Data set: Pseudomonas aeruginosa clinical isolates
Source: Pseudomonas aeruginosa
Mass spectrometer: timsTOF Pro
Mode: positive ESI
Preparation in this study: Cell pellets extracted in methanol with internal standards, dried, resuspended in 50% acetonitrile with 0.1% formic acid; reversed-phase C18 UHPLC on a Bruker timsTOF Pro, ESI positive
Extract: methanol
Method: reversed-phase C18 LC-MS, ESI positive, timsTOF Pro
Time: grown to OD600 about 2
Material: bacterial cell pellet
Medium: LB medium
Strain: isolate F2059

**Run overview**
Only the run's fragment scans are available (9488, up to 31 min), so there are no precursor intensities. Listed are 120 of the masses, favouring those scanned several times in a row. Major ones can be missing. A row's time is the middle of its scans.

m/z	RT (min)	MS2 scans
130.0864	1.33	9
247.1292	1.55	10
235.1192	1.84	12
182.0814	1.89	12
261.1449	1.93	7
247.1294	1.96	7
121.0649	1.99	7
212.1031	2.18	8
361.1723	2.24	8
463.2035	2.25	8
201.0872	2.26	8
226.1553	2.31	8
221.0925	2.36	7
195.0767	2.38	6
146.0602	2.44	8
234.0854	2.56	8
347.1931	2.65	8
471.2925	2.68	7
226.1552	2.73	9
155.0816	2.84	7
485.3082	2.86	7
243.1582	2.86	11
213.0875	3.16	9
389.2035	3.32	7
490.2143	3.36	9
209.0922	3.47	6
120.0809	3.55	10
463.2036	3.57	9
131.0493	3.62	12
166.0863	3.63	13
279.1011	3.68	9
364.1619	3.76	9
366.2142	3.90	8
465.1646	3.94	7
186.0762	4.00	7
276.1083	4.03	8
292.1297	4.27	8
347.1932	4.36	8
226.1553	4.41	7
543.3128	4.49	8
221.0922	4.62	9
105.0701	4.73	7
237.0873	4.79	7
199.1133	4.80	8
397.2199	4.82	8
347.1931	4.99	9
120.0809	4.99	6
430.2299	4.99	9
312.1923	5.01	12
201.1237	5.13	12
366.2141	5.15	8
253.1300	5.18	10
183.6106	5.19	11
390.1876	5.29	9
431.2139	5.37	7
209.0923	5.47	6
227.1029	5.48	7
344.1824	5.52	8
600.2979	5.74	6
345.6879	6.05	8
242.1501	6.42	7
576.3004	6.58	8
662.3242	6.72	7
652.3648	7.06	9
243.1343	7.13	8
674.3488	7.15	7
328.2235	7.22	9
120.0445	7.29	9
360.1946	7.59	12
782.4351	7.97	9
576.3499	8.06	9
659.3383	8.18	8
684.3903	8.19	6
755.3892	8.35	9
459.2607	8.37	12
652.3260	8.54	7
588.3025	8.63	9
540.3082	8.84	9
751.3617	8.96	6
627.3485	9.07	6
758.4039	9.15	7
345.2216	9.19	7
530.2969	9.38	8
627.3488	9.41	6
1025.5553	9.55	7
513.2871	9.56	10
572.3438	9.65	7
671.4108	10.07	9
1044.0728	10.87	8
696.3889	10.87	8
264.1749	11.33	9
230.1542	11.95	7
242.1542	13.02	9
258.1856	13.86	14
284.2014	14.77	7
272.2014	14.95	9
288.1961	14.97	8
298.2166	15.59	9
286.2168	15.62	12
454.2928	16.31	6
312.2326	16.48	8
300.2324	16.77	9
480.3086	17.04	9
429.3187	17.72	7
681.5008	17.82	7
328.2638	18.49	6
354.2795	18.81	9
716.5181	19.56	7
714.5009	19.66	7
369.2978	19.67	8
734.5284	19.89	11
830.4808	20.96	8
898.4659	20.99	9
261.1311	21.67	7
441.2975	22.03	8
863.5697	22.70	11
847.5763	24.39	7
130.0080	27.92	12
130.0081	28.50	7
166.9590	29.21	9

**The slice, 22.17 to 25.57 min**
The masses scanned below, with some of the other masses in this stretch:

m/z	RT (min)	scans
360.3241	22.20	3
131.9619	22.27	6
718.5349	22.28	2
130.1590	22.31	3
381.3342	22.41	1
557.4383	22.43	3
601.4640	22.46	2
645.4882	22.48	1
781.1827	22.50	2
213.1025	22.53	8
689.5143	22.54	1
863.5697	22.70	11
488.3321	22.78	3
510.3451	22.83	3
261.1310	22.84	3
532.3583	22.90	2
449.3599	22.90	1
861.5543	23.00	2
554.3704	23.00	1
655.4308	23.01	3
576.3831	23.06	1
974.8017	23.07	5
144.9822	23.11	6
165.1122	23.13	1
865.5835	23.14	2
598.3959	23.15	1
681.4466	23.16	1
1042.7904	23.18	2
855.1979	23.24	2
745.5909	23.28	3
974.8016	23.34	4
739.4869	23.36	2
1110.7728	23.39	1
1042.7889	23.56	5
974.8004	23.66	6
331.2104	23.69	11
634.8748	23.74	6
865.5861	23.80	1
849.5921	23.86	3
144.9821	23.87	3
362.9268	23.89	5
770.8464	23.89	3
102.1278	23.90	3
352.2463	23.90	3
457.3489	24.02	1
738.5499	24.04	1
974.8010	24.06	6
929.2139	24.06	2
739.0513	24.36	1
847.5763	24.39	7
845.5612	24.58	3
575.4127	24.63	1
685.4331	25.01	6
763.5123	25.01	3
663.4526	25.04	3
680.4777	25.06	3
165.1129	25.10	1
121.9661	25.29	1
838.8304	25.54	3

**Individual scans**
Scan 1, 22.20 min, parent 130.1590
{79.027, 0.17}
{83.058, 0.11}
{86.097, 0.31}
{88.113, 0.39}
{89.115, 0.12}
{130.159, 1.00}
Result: The ion is C8H20N+. Estimated probability 1.00. Class: Organonitrogen compounds.
Peaks:
- 130.159 C8H20N+ (precursor)
- 88.113 C5H14N+ (loss of C3H6)
- 86.097 C5H12N+ (loss of C3H8)

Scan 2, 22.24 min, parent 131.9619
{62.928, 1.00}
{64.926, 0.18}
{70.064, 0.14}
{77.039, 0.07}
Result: Reads as inorganic or metal-containing ion. Estimated probability 0.80.

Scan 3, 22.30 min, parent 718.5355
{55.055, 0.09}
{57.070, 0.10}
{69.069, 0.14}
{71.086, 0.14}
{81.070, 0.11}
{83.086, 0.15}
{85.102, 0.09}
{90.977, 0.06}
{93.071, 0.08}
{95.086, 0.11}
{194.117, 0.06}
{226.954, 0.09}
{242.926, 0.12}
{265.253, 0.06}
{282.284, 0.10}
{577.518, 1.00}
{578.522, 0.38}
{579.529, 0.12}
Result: PE 34:1, C39H76NO8P, [M+H]+; phosphatidylethanolamine by its class-specific fragments.
Peaks:
- 577.518 C37H69O4+
- 265.253 C18H33O+
- 194.117 C11H16NO2+
- 95.086 C7H11+
- 93.071 C7H9+
- 85.102 C6H13+
- 83.086 C6H11+
- 81.070 C6H9+
- 71.086 C5H11+
- 69.069 C5H9+
- 57.070 C4H9+
- 55.055 C4H7+

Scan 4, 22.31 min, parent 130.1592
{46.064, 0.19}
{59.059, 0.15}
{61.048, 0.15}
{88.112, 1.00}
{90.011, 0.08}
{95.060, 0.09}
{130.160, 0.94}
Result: The ion is C8H20N+. Estimated probability 0.99. Class: Organonitrogen compounds.
Peaks:
- 130.160 C8H20N+ (precursor)
- 88.112 C5H14N+ (loss of C3H6)

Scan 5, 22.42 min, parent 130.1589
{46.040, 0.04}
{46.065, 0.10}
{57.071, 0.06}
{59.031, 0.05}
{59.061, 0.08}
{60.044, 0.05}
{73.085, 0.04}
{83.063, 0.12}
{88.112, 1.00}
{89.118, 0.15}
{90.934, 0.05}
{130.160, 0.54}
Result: The ion is C8H20N+. Estimated probability 1.00. Class: Organonitrogen compounds.
Peaks:
- 130.160 C8H20N+ (precursor)
- 88.112 C5H14N+ (loss of C3H6)
- 57.071 C4H9+ (loss of C4H11N)
- 46.065 C2H8N+ (loss of C6H12)

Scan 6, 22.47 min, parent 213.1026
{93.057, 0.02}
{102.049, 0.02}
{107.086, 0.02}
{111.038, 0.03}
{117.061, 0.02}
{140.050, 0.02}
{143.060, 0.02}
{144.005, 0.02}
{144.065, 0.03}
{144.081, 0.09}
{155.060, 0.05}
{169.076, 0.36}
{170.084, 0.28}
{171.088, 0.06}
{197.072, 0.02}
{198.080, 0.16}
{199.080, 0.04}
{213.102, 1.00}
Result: Neutral formula C13H12N2O ([M+H]+); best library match Harmine, SMILES c12cc(OC)ccc1c1ccnc(C)c1[nH]2. Belongs to Alkaloids and derivatives > Harmala alkaloids.
Peaks:
- 213.102 C13H13N2O+ (precursor)
- 198.080 C12H10N2O+•
- 170.084 C11H10N2+•
- 169.076 C11H9N2+ (loss of C2H4O)
- 155.060 C10H7N2+ (loss of C3H6O)
- 144.081 C10H10N+ (loss of C3H3NO)

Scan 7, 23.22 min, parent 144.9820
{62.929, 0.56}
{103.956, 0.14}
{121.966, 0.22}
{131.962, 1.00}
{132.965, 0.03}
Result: Reads as inorganic or metal-containing ion. Estimated probability 0.80.

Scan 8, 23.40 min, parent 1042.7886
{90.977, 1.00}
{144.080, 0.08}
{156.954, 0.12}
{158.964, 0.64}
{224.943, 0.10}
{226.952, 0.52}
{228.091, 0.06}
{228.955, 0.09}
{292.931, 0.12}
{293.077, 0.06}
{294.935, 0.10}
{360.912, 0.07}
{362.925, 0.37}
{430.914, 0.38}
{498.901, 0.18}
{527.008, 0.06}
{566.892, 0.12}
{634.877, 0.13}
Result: Likely salt cluster ion: C12H19O31P2Na14+. This scan alone may not settle the call. Estimated probability 0.83.

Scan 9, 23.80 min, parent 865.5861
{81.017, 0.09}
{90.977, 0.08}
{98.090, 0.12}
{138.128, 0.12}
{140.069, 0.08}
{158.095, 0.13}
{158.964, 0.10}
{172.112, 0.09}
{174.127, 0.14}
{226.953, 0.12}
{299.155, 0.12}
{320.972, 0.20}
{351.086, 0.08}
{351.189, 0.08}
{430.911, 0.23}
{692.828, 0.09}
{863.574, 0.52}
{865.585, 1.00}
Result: Small ions: 172.112 C12H14N+, 138.128 C9H16N+.

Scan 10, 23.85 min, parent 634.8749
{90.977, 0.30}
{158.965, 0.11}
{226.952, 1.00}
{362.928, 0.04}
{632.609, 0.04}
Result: Reads as salt cluster ion. Estimated probability 0.80.

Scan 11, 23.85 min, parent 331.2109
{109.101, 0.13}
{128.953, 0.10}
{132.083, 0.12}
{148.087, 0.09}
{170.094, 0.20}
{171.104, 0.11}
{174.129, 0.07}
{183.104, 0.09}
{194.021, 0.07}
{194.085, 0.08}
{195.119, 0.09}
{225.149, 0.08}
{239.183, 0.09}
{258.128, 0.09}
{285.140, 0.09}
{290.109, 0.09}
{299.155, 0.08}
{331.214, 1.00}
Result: Small ions: 148.087 C8H10N3+, 109.101 C8H13+.

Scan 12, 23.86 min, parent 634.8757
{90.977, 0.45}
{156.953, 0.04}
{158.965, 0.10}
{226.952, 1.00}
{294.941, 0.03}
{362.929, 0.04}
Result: Reads as salt cluster ion. Estimated probability 0.80.

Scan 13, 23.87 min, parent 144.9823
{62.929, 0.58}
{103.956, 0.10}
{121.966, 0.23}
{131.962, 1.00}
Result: Reads as inorganic or metal-containing ion. Estimated probability 0.80.

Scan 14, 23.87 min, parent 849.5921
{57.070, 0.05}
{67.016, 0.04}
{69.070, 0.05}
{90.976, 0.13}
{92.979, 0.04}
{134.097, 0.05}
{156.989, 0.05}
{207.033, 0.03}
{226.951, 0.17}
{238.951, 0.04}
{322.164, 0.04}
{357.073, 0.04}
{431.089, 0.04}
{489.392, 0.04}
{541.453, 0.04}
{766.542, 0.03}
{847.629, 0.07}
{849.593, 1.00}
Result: Small ions: 134.097 C9H12N+, 69.070 C5H9+, 57.070 C4H9+.

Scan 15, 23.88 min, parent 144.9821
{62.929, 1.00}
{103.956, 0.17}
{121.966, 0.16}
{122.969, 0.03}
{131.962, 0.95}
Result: Reads as inorganic or metal-containing ion. Estimated probability 0.80.

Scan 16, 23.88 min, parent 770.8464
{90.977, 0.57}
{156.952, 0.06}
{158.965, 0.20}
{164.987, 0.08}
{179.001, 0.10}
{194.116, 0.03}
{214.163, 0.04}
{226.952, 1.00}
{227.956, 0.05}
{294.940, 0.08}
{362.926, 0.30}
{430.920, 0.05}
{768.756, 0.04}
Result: Reads as salt cluster ion. Estimated probability 0.74.

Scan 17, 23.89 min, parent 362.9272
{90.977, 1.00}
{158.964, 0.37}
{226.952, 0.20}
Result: Reads as salt cluster ion. Estimated probability 0.80.

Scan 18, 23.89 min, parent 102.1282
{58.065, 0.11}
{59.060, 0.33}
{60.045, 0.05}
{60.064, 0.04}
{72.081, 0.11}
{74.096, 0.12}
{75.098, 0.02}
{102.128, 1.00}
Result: The ion is C6H16N+.

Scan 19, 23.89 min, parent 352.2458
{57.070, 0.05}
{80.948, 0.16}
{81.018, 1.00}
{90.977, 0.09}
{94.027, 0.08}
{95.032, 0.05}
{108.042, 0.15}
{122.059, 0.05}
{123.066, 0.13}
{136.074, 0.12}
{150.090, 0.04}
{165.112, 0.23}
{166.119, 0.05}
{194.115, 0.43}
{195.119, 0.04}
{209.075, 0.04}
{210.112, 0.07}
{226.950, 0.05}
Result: C18H35NNaO4+; most likely C18H35NO4 as [M+Na]+. No structure assigned. Estimated probability 0.74.
Peaks:
- 194.115 C9H17NNaO2+
- 165.112 C7H17O4+
- 136.074 C6H11NNaO+
- 123.066 C4H11O4+
- 122.059 C7H8NO+
- 108.042 C4H7NNaO+
- 94.027 C3H5NNaO+
- 57.070 C4H9+
Possible structures for C18H35NO4 [M+Na]+ (probability):
- CCCCCCCCC1OOC(CCCCCCCC(N)=O)O1 (in silico) (0.19)
- none of these (0.81)

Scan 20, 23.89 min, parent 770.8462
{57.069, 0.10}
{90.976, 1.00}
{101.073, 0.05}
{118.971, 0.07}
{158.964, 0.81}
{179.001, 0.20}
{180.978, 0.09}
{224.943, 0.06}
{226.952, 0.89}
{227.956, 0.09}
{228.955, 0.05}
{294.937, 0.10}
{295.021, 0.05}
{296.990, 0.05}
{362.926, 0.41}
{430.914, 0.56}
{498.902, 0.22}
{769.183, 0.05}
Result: Reads as salt cluster ion. Estimated probability 0.74.

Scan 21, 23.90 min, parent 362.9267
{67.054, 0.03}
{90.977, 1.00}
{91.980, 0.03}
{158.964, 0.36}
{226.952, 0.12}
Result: Reads as salt cluster ion. Estimated probability 0.94.

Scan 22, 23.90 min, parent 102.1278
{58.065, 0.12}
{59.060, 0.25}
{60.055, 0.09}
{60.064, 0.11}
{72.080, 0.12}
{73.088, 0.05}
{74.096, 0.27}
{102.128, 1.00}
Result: [M+H]+ of C6H15N, probably Triethylamine, CCN(CC)CC. Estimated probability 0.76. Class: Organonitrogen compounds. This scan alone may not settle the call.
Peaks:
- 102.128 C6H16N+ (precursor)
- 74.096 C4H12N+ (loss of C2H4)
- 72.080 C4H10N+ (loss of C2H6)
- 58.065 C3H8N+ (loss of C3H8)
Possible structures for C6H15N [M+H]+ (probability):
- Triethylamine, CCN(CC)CC (0.76)
- none of these (0.24)

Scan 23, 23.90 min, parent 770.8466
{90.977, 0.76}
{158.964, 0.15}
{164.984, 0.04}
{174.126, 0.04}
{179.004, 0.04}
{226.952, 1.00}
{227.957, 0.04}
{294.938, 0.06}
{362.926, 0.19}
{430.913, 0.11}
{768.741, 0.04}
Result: Reads as salt cluster ion. Estimated probability 0.74.

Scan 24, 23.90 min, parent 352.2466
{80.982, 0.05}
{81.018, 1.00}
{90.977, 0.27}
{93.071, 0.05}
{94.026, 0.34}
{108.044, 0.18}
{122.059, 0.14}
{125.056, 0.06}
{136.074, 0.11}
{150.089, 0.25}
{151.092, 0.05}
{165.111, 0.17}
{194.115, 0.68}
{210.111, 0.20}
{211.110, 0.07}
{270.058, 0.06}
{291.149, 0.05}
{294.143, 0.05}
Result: C18H35NNaO4+; most likely C18H35NO4 as [M+Na]+. No structure assigned. Estimated probability 0.74.
Peaks:
- 210.111 C9H17NNaO3+
- 194.115 C9H17NNaO2+
- 165.111 C7H17O4+
- 150.089 C7H13NNaO+
- 136.074 C6H11NNaO+
- 122.059 C5H9NNaO+
- 108.044 C6H6NO+
- 94.026 C3H5NNaO+
Possible structures for C18H35NO4 [M+Na]+ (probability):
- CCCCCCCCC1OOC(CCCCCCCC(N)=O)O1 (in silico) (0.19)
- none of these (0.81)

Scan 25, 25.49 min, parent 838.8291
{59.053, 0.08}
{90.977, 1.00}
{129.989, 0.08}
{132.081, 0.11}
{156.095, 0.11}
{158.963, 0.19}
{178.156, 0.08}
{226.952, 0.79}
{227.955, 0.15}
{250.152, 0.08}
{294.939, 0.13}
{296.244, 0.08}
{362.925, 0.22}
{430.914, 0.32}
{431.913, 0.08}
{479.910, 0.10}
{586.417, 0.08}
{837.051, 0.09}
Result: Small ions: 132.081 C9H10N+.

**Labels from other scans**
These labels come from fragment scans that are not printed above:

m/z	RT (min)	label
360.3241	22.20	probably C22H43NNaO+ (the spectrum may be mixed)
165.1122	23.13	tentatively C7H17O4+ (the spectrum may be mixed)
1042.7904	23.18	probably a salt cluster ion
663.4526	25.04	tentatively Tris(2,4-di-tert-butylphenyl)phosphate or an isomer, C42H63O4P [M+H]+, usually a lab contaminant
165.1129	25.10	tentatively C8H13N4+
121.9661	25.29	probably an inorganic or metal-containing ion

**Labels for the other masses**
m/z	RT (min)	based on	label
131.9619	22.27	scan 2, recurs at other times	probably an inorganic or metal-containing ion (perhaps background, or a peak's tail)
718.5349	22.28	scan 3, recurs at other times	PE 34:1, C39H76NO8P [M+H]+ (perhaps background, or a peak's tail)
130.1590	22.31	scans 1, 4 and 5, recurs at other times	C8H20N+ (perhaps background, or a peak's tail)
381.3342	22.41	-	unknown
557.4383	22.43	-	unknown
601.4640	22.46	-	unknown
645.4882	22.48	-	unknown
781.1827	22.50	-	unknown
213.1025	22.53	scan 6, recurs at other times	putatively Harmine, C13H12N2O [M+H]+ (perhaps background, or a peak's tail)
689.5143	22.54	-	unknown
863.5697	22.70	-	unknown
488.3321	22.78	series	probably an ethoxylated polymer, one of a series with steps of C2H4O
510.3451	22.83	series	probably an ethoxylated polymer, one of a series with steps of C2H4O
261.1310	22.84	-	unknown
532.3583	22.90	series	probably an ethoxylated polymer, one of a series with steps of C2H4O
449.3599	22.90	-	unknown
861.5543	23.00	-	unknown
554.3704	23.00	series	probably an ethoxylated polymer, one of a series with steps of C2H4O
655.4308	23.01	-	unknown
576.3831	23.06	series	probably an ethoxylated polymer, one of a series with steps of C2H4O
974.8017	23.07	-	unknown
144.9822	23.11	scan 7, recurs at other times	probably an inorganic or metal-containing ion (perhaps background, or a peak's tail)
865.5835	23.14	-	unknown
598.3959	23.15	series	probably an ethoxylated polymer, one of a series with steps of C2H4O
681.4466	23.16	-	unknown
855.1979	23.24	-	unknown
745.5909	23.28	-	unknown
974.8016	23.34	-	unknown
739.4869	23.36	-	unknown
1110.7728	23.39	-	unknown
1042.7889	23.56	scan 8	probably a salt cluster ion
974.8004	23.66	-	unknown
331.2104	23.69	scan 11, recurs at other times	unknown (perhaps background, or a peak's tail)
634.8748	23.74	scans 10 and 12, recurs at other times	probably a salt cluster ion (perhaps background, or a peak's tail)
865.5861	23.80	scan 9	unknown
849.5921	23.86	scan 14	unknown
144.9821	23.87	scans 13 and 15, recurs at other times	probably an inorganic or metal-containing ion (perhaps background, or a peak's tail)
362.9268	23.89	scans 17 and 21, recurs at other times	probably a salt cluster ion (perhaps background, or a peak's tail)
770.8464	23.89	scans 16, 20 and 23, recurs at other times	probably a salt cluster ion (perhaps background, or a peak's tail)
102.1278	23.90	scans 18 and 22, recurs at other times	likely Triethylamine, C6H15N [M+H]+, usually a lab contaminant (perhaps background, or a peak's tail)
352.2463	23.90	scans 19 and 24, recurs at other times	probably C18H35NO4 [M+Na]+ (perhaps background, or a peak's tail)
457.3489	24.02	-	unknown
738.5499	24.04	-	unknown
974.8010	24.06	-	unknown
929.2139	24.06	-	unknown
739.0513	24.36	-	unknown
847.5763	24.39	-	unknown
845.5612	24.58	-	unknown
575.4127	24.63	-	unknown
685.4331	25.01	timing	probably [M+Na]+ of the molecule that gives 663.4526 (tentatively Tris(2,4-di-tert-butylphenyl)phosphate or an isomer), usually a lab contaminant
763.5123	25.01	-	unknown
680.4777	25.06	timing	probably [M+NH4]+ of the molecule that gives 663.4526 (tentatively Tris(2,4-di-tert-butylphenyl)phosphate or an isomer), usually a lab contaminant
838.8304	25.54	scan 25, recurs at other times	unknown (perhaps background, or a peak's tail)

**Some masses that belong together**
- At 25.04 min, 3 masses probably come from one molecule, tentatively Tris(2,4-di-tert-butylphenyl)phosphate or an isomer (C42H63O4P), usually a lab contaminant: 663.4526 [M+H]+, 685.4331 [M+Na]+ and 680.4777 [M+NH4]+.